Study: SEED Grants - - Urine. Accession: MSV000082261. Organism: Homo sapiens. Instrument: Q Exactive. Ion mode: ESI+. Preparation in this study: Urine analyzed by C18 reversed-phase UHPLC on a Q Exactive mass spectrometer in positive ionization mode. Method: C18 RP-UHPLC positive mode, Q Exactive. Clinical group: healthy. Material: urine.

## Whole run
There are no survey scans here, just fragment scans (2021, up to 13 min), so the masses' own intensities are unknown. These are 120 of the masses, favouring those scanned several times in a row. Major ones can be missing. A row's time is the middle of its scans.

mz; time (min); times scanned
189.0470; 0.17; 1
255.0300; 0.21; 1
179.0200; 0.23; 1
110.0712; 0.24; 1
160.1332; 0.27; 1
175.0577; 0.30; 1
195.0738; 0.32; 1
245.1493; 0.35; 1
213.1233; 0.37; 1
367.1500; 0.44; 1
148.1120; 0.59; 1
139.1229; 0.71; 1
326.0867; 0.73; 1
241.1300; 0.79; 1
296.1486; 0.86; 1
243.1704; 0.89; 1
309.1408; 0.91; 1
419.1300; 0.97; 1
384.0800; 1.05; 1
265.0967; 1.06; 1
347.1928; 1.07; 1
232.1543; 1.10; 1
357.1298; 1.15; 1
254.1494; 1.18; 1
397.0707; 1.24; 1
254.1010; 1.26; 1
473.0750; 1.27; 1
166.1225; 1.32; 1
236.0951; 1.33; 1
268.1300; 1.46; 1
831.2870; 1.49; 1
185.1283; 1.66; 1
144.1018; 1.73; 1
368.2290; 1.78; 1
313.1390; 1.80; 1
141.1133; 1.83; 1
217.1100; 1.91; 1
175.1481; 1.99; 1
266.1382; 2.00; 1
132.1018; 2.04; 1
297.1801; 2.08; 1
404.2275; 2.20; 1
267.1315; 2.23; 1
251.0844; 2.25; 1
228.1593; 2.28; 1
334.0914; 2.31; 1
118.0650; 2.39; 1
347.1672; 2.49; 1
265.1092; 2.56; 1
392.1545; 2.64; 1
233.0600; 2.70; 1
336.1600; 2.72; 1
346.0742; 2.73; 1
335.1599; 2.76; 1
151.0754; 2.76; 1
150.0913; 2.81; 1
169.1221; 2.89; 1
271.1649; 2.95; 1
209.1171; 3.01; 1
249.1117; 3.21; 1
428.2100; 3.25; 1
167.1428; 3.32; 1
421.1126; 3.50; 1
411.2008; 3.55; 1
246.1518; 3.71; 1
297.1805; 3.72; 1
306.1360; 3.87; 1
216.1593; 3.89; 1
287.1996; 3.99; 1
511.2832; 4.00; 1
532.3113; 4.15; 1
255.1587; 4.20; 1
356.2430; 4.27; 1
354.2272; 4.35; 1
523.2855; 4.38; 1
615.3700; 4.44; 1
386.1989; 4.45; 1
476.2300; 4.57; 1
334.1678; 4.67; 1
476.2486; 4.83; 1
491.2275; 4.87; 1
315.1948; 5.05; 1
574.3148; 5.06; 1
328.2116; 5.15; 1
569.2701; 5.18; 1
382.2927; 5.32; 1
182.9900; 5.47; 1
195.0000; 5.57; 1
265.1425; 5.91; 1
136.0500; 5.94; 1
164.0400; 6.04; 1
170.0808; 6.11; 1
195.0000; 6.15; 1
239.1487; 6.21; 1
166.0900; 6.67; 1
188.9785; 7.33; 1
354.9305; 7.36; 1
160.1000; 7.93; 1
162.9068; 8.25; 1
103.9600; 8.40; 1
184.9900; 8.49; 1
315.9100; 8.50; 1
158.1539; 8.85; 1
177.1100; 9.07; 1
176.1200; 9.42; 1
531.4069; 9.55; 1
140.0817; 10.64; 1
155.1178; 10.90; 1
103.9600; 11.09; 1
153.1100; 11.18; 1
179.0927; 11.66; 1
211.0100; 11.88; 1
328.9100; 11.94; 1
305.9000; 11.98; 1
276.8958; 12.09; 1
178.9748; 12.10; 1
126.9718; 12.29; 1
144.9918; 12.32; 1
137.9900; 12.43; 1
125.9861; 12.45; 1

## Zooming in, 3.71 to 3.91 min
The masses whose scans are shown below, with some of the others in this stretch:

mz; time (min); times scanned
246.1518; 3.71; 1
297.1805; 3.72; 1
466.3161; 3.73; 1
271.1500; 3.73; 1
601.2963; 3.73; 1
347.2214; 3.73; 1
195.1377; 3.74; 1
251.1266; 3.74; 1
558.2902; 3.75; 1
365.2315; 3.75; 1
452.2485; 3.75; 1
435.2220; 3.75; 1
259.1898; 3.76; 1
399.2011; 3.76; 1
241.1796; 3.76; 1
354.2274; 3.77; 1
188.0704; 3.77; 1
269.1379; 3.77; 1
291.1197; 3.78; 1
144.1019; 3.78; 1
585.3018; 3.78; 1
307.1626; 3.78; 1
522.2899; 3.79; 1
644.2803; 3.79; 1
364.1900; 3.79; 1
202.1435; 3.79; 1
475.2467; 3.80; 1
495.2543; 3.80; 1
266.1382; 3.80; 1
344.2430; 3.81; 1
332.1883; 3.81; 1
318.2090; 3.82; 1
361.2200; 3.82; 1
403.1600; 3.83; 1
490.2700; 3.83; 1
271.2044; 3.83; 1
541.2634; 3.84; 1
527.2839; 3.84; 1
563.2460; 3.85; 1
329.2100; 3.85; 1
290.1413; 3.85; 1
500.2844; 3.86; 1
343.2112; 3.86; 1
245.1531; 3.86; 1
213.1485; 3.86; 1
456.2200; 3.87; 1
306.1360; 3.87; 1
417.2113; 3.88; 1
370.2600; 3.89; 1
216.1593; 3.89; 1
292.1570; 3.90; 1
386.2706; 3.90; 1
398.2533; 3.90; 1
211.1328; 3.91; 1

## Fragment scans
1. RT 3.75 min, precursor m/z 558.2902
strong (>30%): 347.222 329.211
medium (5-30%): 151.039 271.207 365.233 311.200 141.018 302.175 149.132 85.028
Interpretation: Ion C27H44NO11+, likely [M+NH4]+ of C27H40O11; structure open.
Ranked candidates for C27H40O11 [M+NH4]+: Tetrahydroaldosterone-3-glucuronide, CC12CCC(OC3OC(C(=O)O)C(O)C(O)C3O)CC1CCC1C2C2CC3(C(O)O2)C(C(=O)CO)CCC13: 0.21; CC12CCC(OC3OC(C(=O)O)C(O)C(O)C3O)CC1CCC1C2C(=O)CC2(C)C1CCC2(O)C(=O)CO: 0.21; CC12CCC(O)CC1CCC1C2C(=O)CC2(C)C1CCC2(O)C(=O)COC1OC(C(=O)O)C(O)C(O)C1O: 0.04; other: 0.54
Peak formulas, by exact mass: 85.028: C4H5O2+; 141.018: C6H5O4+; 149.132: C11H17+; 151.039: C8H7O3+; 271.207: C19H27O+; 302.175: C18H24NO3+; 329.211: C21H29O3+; 347.222: C21H31O4+; 365.233: C21H33O5+

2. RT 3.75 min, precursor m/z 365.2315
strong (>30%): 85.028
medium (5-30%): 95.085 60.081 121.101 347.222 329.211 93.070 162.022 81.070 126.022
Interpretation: Ion formula probably C21H33O5+.
Peak formulas, by exact mass: 81.070: C6H9+; 85.028: C4H5O2+; 93.070: C7H9+; 95.085: C7H11+; 121.101: C9H13+; 329.211: C21H29O3+; 347.222: C21H31O4+

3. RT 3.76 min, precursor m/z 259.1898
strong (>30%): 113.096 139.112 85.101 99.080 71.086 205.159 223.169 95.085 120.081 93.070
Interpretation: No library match. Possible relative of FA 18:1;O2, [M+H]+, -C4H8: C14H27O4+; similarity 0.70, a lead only. Formula candidates: C14H27O4+ 0.57. Top candidate: [M+H]+ of C14H26O4. Under C14H27O4+: fragment formulas: 223.169 C14H23O2+, 205.159 C14H21O+, 139.112 C9H15O+, 113.096 C7H13O+, 99.080 C6H11O+, 95.085 C7H11+, 93.070 C7H9+, 85.101 C6H13+, 71.086 C5H11+. Losses from the precursor: 2 H2O to 223.169, 3 H2O to 205.159.

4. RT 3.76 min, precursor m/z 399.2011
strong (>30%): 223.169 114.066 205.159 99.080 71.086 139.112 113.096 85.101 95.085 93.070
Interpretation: The ion is C20H31O8+.
Peak formulas, by exact mass: 71.086: C5H11+; 85.101: C6H13+; 93.070: C7H9+; 95.085: C7H11+; 99.080: C6H11O+; 113.096: C7H13O+; 139.112: C9H15O+; 205.159: C14H21O+; 223.169: C14H23O2+

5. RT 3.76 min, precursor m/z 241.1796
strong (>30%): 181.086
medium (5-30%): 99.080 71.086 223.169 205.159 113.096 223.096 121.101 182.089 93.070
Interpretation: The ion is C14H25O3+. Some main peaks are unassigned, so the spectrum may be mixed.

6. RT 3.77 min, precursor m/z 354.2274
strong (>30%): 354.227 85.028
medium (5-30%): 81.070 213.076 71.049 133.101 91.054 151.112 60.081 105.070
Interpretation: CAR 12:3;O, C19H31NO5, [M+H]+; acylcarnitine by its class-specific fragments.
Peak formulas, by exact mass: 60.081: C3H10N+; 71.049: C4H7O+; 81.070: C6H9+; 85.028: C4H5O2+; 91.054: C7H7+; 105.070: C8H9+; 133.101: C10H13+; 151.112: C10H15O+; 213.076: C10H13O5+; 354.227: C19H32NO5+ (precursor)

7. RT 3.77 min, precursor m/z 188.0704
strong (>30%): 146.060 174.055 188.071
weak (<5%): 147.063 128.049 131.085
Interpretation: The ion is C11H10NO2+.
Peak formulas, by exact mass: 146.060: C9H8NO+; 174.055: C10H8NO2+; 188.071: C11H10NO2+ (precursor)

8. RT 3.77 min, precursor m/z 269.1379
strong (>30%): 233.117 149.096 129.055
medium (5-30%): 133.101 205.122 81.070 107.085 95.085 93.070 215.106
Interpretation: Ion C14H21O5+, likely [M+H]+ of C14H20O5; structure open.
Peak formulas, by exact mass: 81.070: C6H9+; 93.070: C7H9+; 95.085: C7H11+; 107.085: C8H11+; 129.055: C6H9O3+; 133.101: C10H13+; 149.096: C10H13O+; 205.122: C13H17O2+; 215.106: C14H15O2+; 233.117: C14H17O3+

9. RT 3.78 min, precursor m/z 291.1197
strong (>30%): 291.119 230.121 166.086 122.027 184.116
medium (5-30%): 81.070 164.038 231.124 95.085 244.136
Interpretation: Appears at about the same time as scan 8, and together they fit one molecule, C14H20O5, as [M+H]+ there and [M+Na]+ here. So this ion is probably C14H20NaO5+.

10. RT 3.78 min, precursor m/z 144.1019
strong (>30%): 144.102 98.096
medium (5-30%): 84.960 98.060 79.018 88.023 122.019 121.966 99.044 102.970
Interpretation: The ion is C7H14NO2+.
Peak formulas, by exact mass: 79.018: C5H3O+; 98.060: C5H8NO+; 98.096: C6H12N+; 99.044: C5H7O2+; 144.102: C7H14NO2+ (precursor)

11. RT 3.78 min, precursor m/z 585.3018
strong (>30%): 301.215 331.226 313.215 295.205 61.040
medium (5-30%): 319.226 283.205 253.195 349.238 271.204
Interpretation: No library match. Formula candidates: C28H45N2O11+ 0.21.

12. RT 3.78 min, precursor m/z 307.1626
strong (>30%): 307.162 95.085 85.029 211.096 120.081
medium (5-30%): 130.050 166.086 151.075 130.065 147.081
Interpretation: Ion C14H24N2NaO4+, likely [M+Na]+ of C14H24N2O4; structure open. Class: Carboxylic acids and derivatives.
Peak formulas, by exact mass: 85.029: C4H5O2+; 95.085: C7H11+; 120.081: C8H10N+; 130.050: C5H8NO3+; 130.065: C9H8N+; 147.081: C10H11O+; 151.075: C9H11O2+; 166.086: C9H12NO2+; 211.096: C11H15O4+; 307.162: C14H24N2NaO4+ (precursor)

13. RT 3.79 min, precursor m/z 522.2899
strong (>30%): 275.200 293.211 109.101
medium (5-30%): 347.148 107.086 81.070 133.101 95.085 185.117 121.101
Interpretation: Ion C24H44NO11+, likely [M+NH4]+ of C24H40O11; structure open. Class: Fatty Acyls.
Peak formulas, by exact mass: 81.070: C6H9+; 95.085: C7H11+; 107.086: C8H11+; 109.101: C8H13+; 121.101: C9H13+; 133.101: C10H13+; 185.117: C10H17O3+; 275.200: C18H27O2+; 293.211: C18H29O3+

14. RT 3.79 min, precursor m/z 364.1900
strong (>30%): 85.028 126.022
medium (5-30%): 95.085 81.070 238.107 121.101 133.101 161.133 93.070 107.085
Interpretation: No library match. Formula candidates: C15H30N3O5S+ 0.10. Low-mass fragments fit 161.133 C12H17+, 133.101 C10H13+, 121.101 C9H13+, 107.085 C8H11+, 95.085 C7H11+, 93.070 C7H9+, 85.028 C4H5O2+, 81.070 C6H9+.

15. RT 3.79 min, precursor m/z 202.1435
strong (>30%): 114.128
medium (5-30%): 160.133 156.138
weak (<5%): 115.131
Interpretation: Likely N-Acetylaminooctanoic acid, CCCCCCC(NC(C)=O)C(=O)O (C10H19NO3, [M+H]+). Class: Carboxylic acids and derivatives.
Ranked candidates for C10H19NO3 [M+H]+: N-Acetylaminooctanoic acid, CCCCCCC(NC(C)=O)C(=O)O: 0.73; other: 0.27
Peak formulas, by exact mass: 114.128: C7H16N+; 156.138: C9H18NO+; 160.133: C8H18NO2+

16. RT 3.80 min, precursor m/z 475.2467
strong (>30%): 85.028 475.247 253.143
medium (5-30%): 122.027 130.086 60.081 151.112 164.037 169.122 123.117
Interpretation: Ion C22H39N2O7S+, likely [M+H]+ of C22H38N2O7S; structure open.
Ranked candidates for C22H38N2O7S [M+H]+: CCCCCC=CC(CC(=O)OC(CC(=O)[O-])C[N+](C)(C)C)SCC(NC(C)=O)C(=O)O (in silico): 0.15; other: 0.85
Peak formulas, by exact mass: 60.081: C3H10N+; 85.028: C4H5O2+; 122.027: C3H8NO2S+; 123.117: C9H15+; 130.086: C6H12NO2+; 151.112: C10H15O+; 164.037: C5H10NO3S+; 169.122: C10H17O2+; 253.143: C14H21O4+; 475.247: C22H39N2O7S+ (precursor)

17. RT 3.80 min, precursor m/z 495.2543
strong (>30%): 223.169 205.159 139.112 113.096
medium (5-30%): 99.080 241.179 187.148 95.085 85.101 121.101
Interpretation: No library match. Formula candidates: C21H39N2O11+ 0.45; C33H35O4+ 0.08. Low-mass fragments fit 139.112 C9H15O+, 121.101 C9H13+, 113.096 C7H13O+, 99.080 C6H11O+, 95.085 C7H11+, 85.101 C6H13+.

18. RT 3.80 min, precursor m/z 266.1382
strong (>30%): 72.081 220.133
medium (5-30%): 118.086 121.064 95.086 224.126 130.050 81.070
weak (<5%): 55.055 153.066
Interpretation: The ion is C14H20NO4+. Class: Carboxylic acids and derivatives.
Peak formulas, by exact mass: 55.055: C4H7+; 72.081: C4H10N+; 81.070: C6H9+; 95.086: C7H11+; 118.086: C5H12NO2+; 121.064: C8H9O+; 130.050: C5H8NO3+; 220.133: C13H18NO2+

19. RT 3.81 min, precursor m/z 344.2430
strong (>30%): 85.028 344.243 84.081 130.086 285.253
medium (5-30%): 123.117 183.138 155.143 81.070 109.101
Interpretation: Level 3: CAR 11:1;O | C18H33NO5 | [M+H]+. The places of the oxygens and of any double bond are not determined.
Peak formulas, by exact mass: 81.070: C6H9+; 84.081: C5H10N+; 85.028: C4H5O2+; 109.101: C8H13+; 123.117: C9H15+; 130.086: C6H12NO2+; 155.143: C10H19O+; 183.138: C11H19O2+; 344.243: C18H34NO5+ (precursor)

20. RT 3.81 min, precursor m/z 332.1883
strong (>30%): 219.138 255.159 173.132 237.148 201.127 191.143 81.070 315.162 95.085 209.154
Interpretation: The ion is C16H30NO4S+.
Peak formulas, by exact mass: 81.070: C6H9+; 95.085: C7H11+; 173.132: C13H17+; 191.143: C13H19O+; 201.127: C14H17O+; 209.154: C13H21O2+; 219.138: C14H19O2+; 237.148: C14H21O3+; 255.159: C14H23O4+; 315.162: C16H27O4S+

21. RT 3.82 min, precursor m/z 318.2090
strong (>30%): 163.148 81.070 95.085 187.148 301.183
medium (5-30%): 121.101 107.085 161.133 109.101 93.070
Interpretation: The ion is C16H32NO3S+.
Peak formulas, by exact mass: 81.070: C6H9+; 93.070: C7H9+; 95.085: C7H11+; 107.085: C8H11+; 109.101: C8H13+; 121.101: C9H13+; 161.133: C12H17+; 163.148: C12H19+; 187.148: C14H19+; 301.183: C16H29O3S+

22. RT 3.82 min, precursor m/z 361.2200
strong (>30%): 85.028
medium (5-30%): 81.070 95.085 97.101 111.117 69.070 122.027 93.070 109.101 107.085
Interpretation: Ion formula probably C18H33O7+. This scan alone may not settle the call.
Peak formulas, by exact mass: 69.070: C5H9+; 81.070: C6H9+; 85.028: C4H5O2+; 93.070: C7H9+; 95.085: C7H11+; 97.101: C7H13+; 107.085: C8H11+; 109.101: C8H13+; 111.117: C8H15+

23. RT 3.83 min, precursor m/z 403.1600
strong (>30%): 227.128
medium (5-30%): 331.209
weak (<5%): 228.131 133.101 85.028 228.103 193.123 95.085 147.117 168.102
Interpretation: Ion C18H27O10+, likely [M+H]+ of C18H26O10; structure open.
Peak formulas, by exact mass: 85.028: C4H5O2+; 133.101: C10H13+; 227.128: C12H19O4+

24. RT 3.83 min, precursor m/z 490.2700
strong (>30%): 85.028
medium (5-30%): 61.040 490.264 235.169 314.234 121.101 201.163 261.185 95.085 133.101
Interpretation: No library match. Formula candidates: C29H36N3O4+ 0.44. Low-mass fragments fit 133.101 C10H13+, 121.101 C9H13+, 95.085 C7H11+, 85.028 C4H5O2+.

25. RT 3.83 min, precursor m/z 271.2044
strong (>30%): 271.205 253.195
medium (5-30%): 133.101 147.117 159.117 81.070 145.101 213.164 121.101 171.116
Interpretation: The ion is C19H27O+. Class: Steroids and steroid derivatives.
Peak formulas, by exact mass: 81.070: C6H9+; 121.101: C9H13+; 133.101: C10H13+; 145.101: C11H13+; 147.117: C11H15+; 159.117: C12H15+; 171.116: C13H15+; 213.164: C16H21+; 253.195: C19H25+; 271.205: C19H27O+ (precursor)

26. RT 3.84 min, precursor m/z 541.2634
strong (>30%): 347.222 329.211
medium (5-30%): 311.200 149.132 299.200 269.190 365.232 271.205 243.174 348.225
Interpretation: [M+H]+ of C27H40O11; a weak lead is CC12CCC(OC3OC(C(=O)O)C(O)C(O)C3O)CC1CCC1C2C(=O)CC2(C)C1CCC2(O)C(=O)CO or something close to it. Class: Steroids and steroid derivatives.
Ranked candidates for C27H40O11 [M+H]+: CC12CCC(OC3OC(C(=O)O)C(O)C(O)C3O)CC1CCC1C2C(=O)CC2(C)C1CCC2(O)C(=O)CO: 0.33; CC12CCC(O)CC1CCC1C2C(=O)CC2(C)C1CCC2(O)C(=O)COC1OC(C(=O)O)C(O)C(O)C1O: 0.23; other: 0.44
Peak formulas, by exact mass: 149.132: C11H17+; 243.174: C17H23O+; 269.190: C19H25O+; 271.205: C19H27O+; 299.200: C20H27O2+; 311.200: C21H27O2+; 329.211: C21H29O3+; 347.222: C21H31O4+; 365.232: C21H33O5+

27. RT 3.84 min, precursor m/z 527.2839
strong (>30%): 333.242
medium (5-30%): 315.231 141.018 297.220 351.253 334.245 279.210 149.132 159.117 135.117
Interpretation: Ion C27H43O10+, likely [M+H]+ of C27H42O10; structure open. Class: Steroids and steroid derivatives.
Ranked candidates for C27H42O10 [M+H]+: CC12CC(=O)C3C(CCC4CC(OC5OC(C(=O)O)C(O)C(O)C5O)CCC43C)C1CCC2C(O)CO: 0.08; CC12CCC(O)CC1CCC1C2CCC2(C)C1CCC2(O)C(=O)COC1OC(C(=O)O)C(O)C(O)C1O: 0.04; other: 0.88
Peak formulas, by exact mass: 135.117: C10H15+; 141.018: C6H5O4+; 149.132: C11H17+; 159.117: C12H15+; 279.210: C21H27+; 297.220: C21H29O+; 315.231: C21H31O2+; 333.242: C21H33O3+; 351.253: C21H35O4+

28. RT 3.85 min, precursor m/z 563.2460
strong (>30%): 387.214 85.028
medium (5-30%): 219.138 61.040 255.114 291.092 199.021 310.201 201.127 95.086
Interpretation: Appears at about the same time as scan 26, and together they fit one molecule, C27H40O11, as [M+H]+ there and [M+Na]+ here. The ion is then C27H40NaO11+.
Peak formulas, by exact mass: 85.028: C4H5O2+; 95.086: C7H11+; 199.021: C6H8NaO6+; 201.127: C14H17O+; 219.138: C14H19O2+; 291.092: C8H19O11+; 387.214: C21H32NaO5+

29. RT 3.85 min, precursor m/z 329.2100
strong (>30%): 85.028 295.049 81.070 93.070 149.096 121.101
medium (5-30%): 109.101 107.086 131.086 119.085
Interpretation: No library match. No formula scored well. Low-mass fragments fit 149.096 C10H13O+, 131.086 C10H11+, 121.101 C9H13+, 119.085 C9H11+, 109.101 C8H13+, 107.086 C8H11+, 93.070 C7H9+, 85.028 C4H5O2+, 81.070 C6H9+.

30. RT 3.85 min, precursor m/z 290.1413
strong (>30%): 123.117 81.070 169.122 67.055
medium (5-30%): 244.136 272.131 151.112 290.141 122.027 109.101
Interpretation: Ion C13H24NO4S+, likely [M+H]+ of C13H23NO4S; structure open. Class: Carboxylic acids and derivatives.
Peak formulas, by exact mass: 67.055: C5H7+; 81.070: C6H9+; 109.101: C8H13+; 122.027: C3H8NO2S+; 123.117: C9H15+; 151.112: C10H15O+; 169.122: C10H17O2+; 244.136: C12H22NO2S+; 272.131: C13H22NO3S+; 290.141: C13H24NO4S+ (precursor)

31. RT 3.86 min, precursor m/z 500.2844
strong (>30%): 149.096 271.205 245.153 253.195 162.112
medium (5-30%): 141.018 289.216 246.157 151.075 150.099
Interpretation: Ion formula probably C25H42NO9+. Class: Steroids and steroid derivatives.
Peak formulas, by exact mass: 141.018: C6H5O4+; 149.096: C10H13O+; 151.075: C9H11O2+; 162.112: C7H16NO3+; 245.153: C16H21O2+; 253.195: C19H25+; 271.205: C19H27O+; 289.216: C19H29O2+

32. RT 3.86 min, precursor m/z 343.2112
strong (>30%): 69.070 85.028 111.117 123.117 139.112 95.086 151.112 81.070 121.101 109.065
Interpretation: Ion formula probably C18H31O6+.
Peak formulas, by exact mass: 69.070: C5H9+; 81.070: C6H9+; 85.028: C4H5O2+; 95.086: C7H11+; 109.065: C7H9O+; 111.117: C8H15+; 121.101: C9H13+; 123.117: C9H15+; 139.112: C9H15O+; 151.112: C10H15O+

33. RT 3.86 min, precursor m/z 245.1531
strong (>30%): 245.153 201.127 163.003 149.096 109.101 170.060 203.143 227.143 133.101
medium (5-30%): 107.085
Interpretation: The ion is C16H21O2+.
Peak formulas, by exact mass: 107.085: C8H11+; 109.101: C8H13+; 133.101: C10H13+; 149.096: C10H13O+; 201.127: C14H17O+; 203.143: C14H19O+; 227.143: C16H19O+; 245.153: C16H21O2+ (precursor)

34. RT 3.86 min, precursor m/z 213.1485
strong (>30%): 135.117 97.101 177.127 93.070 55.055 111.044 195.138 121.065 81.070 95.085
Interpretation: The ion is C12H21O3+.
Peak formulas, by exact mass: 55.055: C4H7+; 81.070: C6H9+; 93.070: C7H9+; 95.085: C7H11+; 97.101: C7H13+; 111.044: C6H7O2+; 135.117: C10H15+; 177.127: C12H17O+; 195.138: C12H19O2+

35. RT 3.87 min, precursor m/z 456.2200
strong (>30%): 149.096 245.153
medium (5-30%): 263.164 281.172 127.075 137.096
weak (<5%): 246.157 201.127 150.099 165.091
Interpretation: Ion C22H34NO9+, likely [M+NH4]+ of C22H30O9; structure open. Class: Organooxygen compounds.
Peak formulas, by exact mass: 127.075: C7H11O2+; 137.096: C9H13O+; 149.096: C10H13O+; 245.153: C16H21O2+; 263.164: C16H23O3+

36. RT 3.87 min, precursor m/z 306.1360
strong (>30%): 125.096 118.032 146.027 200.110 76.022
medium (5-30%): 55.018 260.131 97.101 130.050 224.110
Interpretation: Ion C13H24NO5S+, likely [M+H]+ of C13H23NO5S; structure open. Class: Carboxylic acids and derivatives.
Peak formulas, by exact mass: 55.018: C3H3O+; 76.022: C2H6NS+; 97.101: C7H13+; 118.032: C4H8NOS+; 125.096: C8H13O+; 130.050: C5H8NO3+; 146.027: C5H8NO2S+; 200.110: C10H18NOS+; 224.110: C12H18NOS+; 260.131: C12H22NO3S+

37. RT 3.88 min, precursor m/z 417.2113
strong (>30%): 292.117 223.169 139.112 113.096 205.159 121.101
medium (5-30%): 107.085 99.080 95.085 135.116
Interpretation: Ion C20H33O9+, likely [M+H]+ of C20H32O9; structure open.
Peak formulas, by exact mass: 95.085: C7H11+; 99.080: C6H11O+; 107.085: C8H11+; 113.096: C7H13O+; 121.101: C9H13+; 135.116: C10H15+; 139.112: C9H15O+; 205.159: C14H21O+; 223.169: C14H23O2+

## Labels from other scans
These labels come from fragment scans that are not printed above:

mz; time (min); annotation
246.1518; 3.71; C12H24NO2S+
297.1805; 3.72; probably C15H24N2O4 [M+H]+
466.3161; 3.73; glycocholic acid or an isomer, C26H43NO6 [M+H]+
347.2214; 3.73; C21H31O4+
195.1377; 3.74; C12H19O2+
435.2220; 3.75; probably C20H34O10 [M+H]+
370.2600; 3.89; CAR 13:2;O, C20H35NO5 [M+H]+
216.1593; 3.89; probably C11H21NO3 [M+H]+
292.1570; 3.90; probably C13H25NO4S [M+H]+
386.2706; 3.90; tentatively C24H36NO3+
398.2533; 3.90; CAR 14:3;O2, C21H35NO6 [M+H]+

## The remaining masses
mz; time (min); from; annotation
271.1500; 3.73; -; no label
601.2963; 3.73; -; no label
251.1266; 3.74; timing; probably [M+H-H2O]+ of the molecule that gives 269.1379 (C14H20O5)
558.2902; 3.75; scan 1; probably C27H40O11 [M+NH4]+
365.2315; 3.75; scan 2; tentatively C21H33O5+
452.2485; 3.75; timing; probably [M+NH4]+ of the molecule that gives 435.2220 (C20H34O10)
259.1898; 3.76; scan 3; no label
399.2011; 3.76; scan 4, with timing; probably [M+H-2H2O]+ of the molecule that gives 435.2220 (C20H34O10)
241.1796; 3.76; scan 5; probably C14H25O3+ (the spectrum may be mixed)
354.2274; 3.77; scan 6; CAR 12:3;O, C19H31NO5 [M+H]+
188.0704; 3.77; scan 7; C11H10NO2+
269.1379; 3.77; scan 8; probably C14H20O5 [M+H]+
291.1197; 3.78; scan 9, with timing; probably [M+Na]+ of the molecule that gives 269.1379 (C14H20O5)
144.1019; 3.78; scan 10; C7H14NO2+
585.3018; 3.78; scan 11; no label
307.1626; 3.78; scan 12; probably C14H24N2O4 [M+Na]+
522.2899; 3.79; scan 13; probably C24H40O11 [M+NH4]+
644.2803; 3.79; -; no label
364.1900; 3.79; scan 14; no label
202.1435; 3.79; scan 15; likely N-Acetylaminooctanoic acid, C10H19NO3 [M+H]+
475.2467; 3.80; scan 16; probably C22H38N2O7S [M+H]+
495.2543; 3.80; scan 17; no label
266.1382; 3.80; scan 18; C14H20NO4+
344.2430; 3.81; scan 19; CAR 11:1;O, C18H33NO5 [M+H]+
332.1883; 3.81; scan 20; C16H30NO4S+
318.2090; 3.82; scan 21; C16H32NO3S+
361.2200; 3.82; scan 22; tentatively C18H33O7+
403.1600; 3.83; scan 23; probably C18H26O10 [M+H]+
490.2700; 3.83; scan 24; no label
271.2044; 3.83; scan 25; C19H27O+
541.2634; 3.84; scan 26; tentatively CC12CCC(OC3OC(C(=O)O)C(O)C(O)C3O)CC1CCC1C2C(=O)CC2(C)C1CCC2(O)C(=O)CO or an isomer, C27H40O11 [M+H]+
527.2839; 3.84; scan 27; probably C27H42O10 [M+H]+
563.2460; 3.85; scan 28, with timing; probably [M+Na]+ of the molecule that gives 541.2634 (C27H40O11)
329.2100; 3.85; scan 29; no label
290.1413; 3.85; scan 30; probably C13H23NO4S [M+H]+
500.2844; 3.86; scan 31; tentatively C25H42NO9+
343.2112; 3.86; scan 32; tentatively C18H31O6+
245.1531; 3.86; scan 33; C16H21O2+
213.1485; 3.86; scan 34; C12H21O3+
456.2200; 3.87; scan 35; probably C22H30O9 [M+NH4]+
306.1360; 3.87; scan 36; probably C13H23NO5S [M+H]+
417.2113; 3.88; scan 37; probably C20H32O9 [M+H]+
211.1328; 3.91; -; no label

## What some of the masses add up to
- At 3.75 min, 3 masses probably come from one molecule, C20H34O10: 435.2220 [M+H]+, 452.2485 [M+NH4]+ and 399.2011 [M+H-2H2O]+.
- At 3.77 min, 3 masses probably come from one molecule, C14H20O5: 269.1379 [M+H]+, 291.1197 [M+Na]+ and 251.1266 [M+H-H2O]+.
- At 3.84 min, 2 masses probably come from one molecule, tentatively CC12CCC(OC3OC(C(=O)O)C(O)C(O)C3O)CC1CCC1C2C(=O)CC2(C)C1CCC2(O)C(=O)CO or an isomer (C27H40O11): 541.2634 [M+H]+ and 563.2460 [M+Na]+.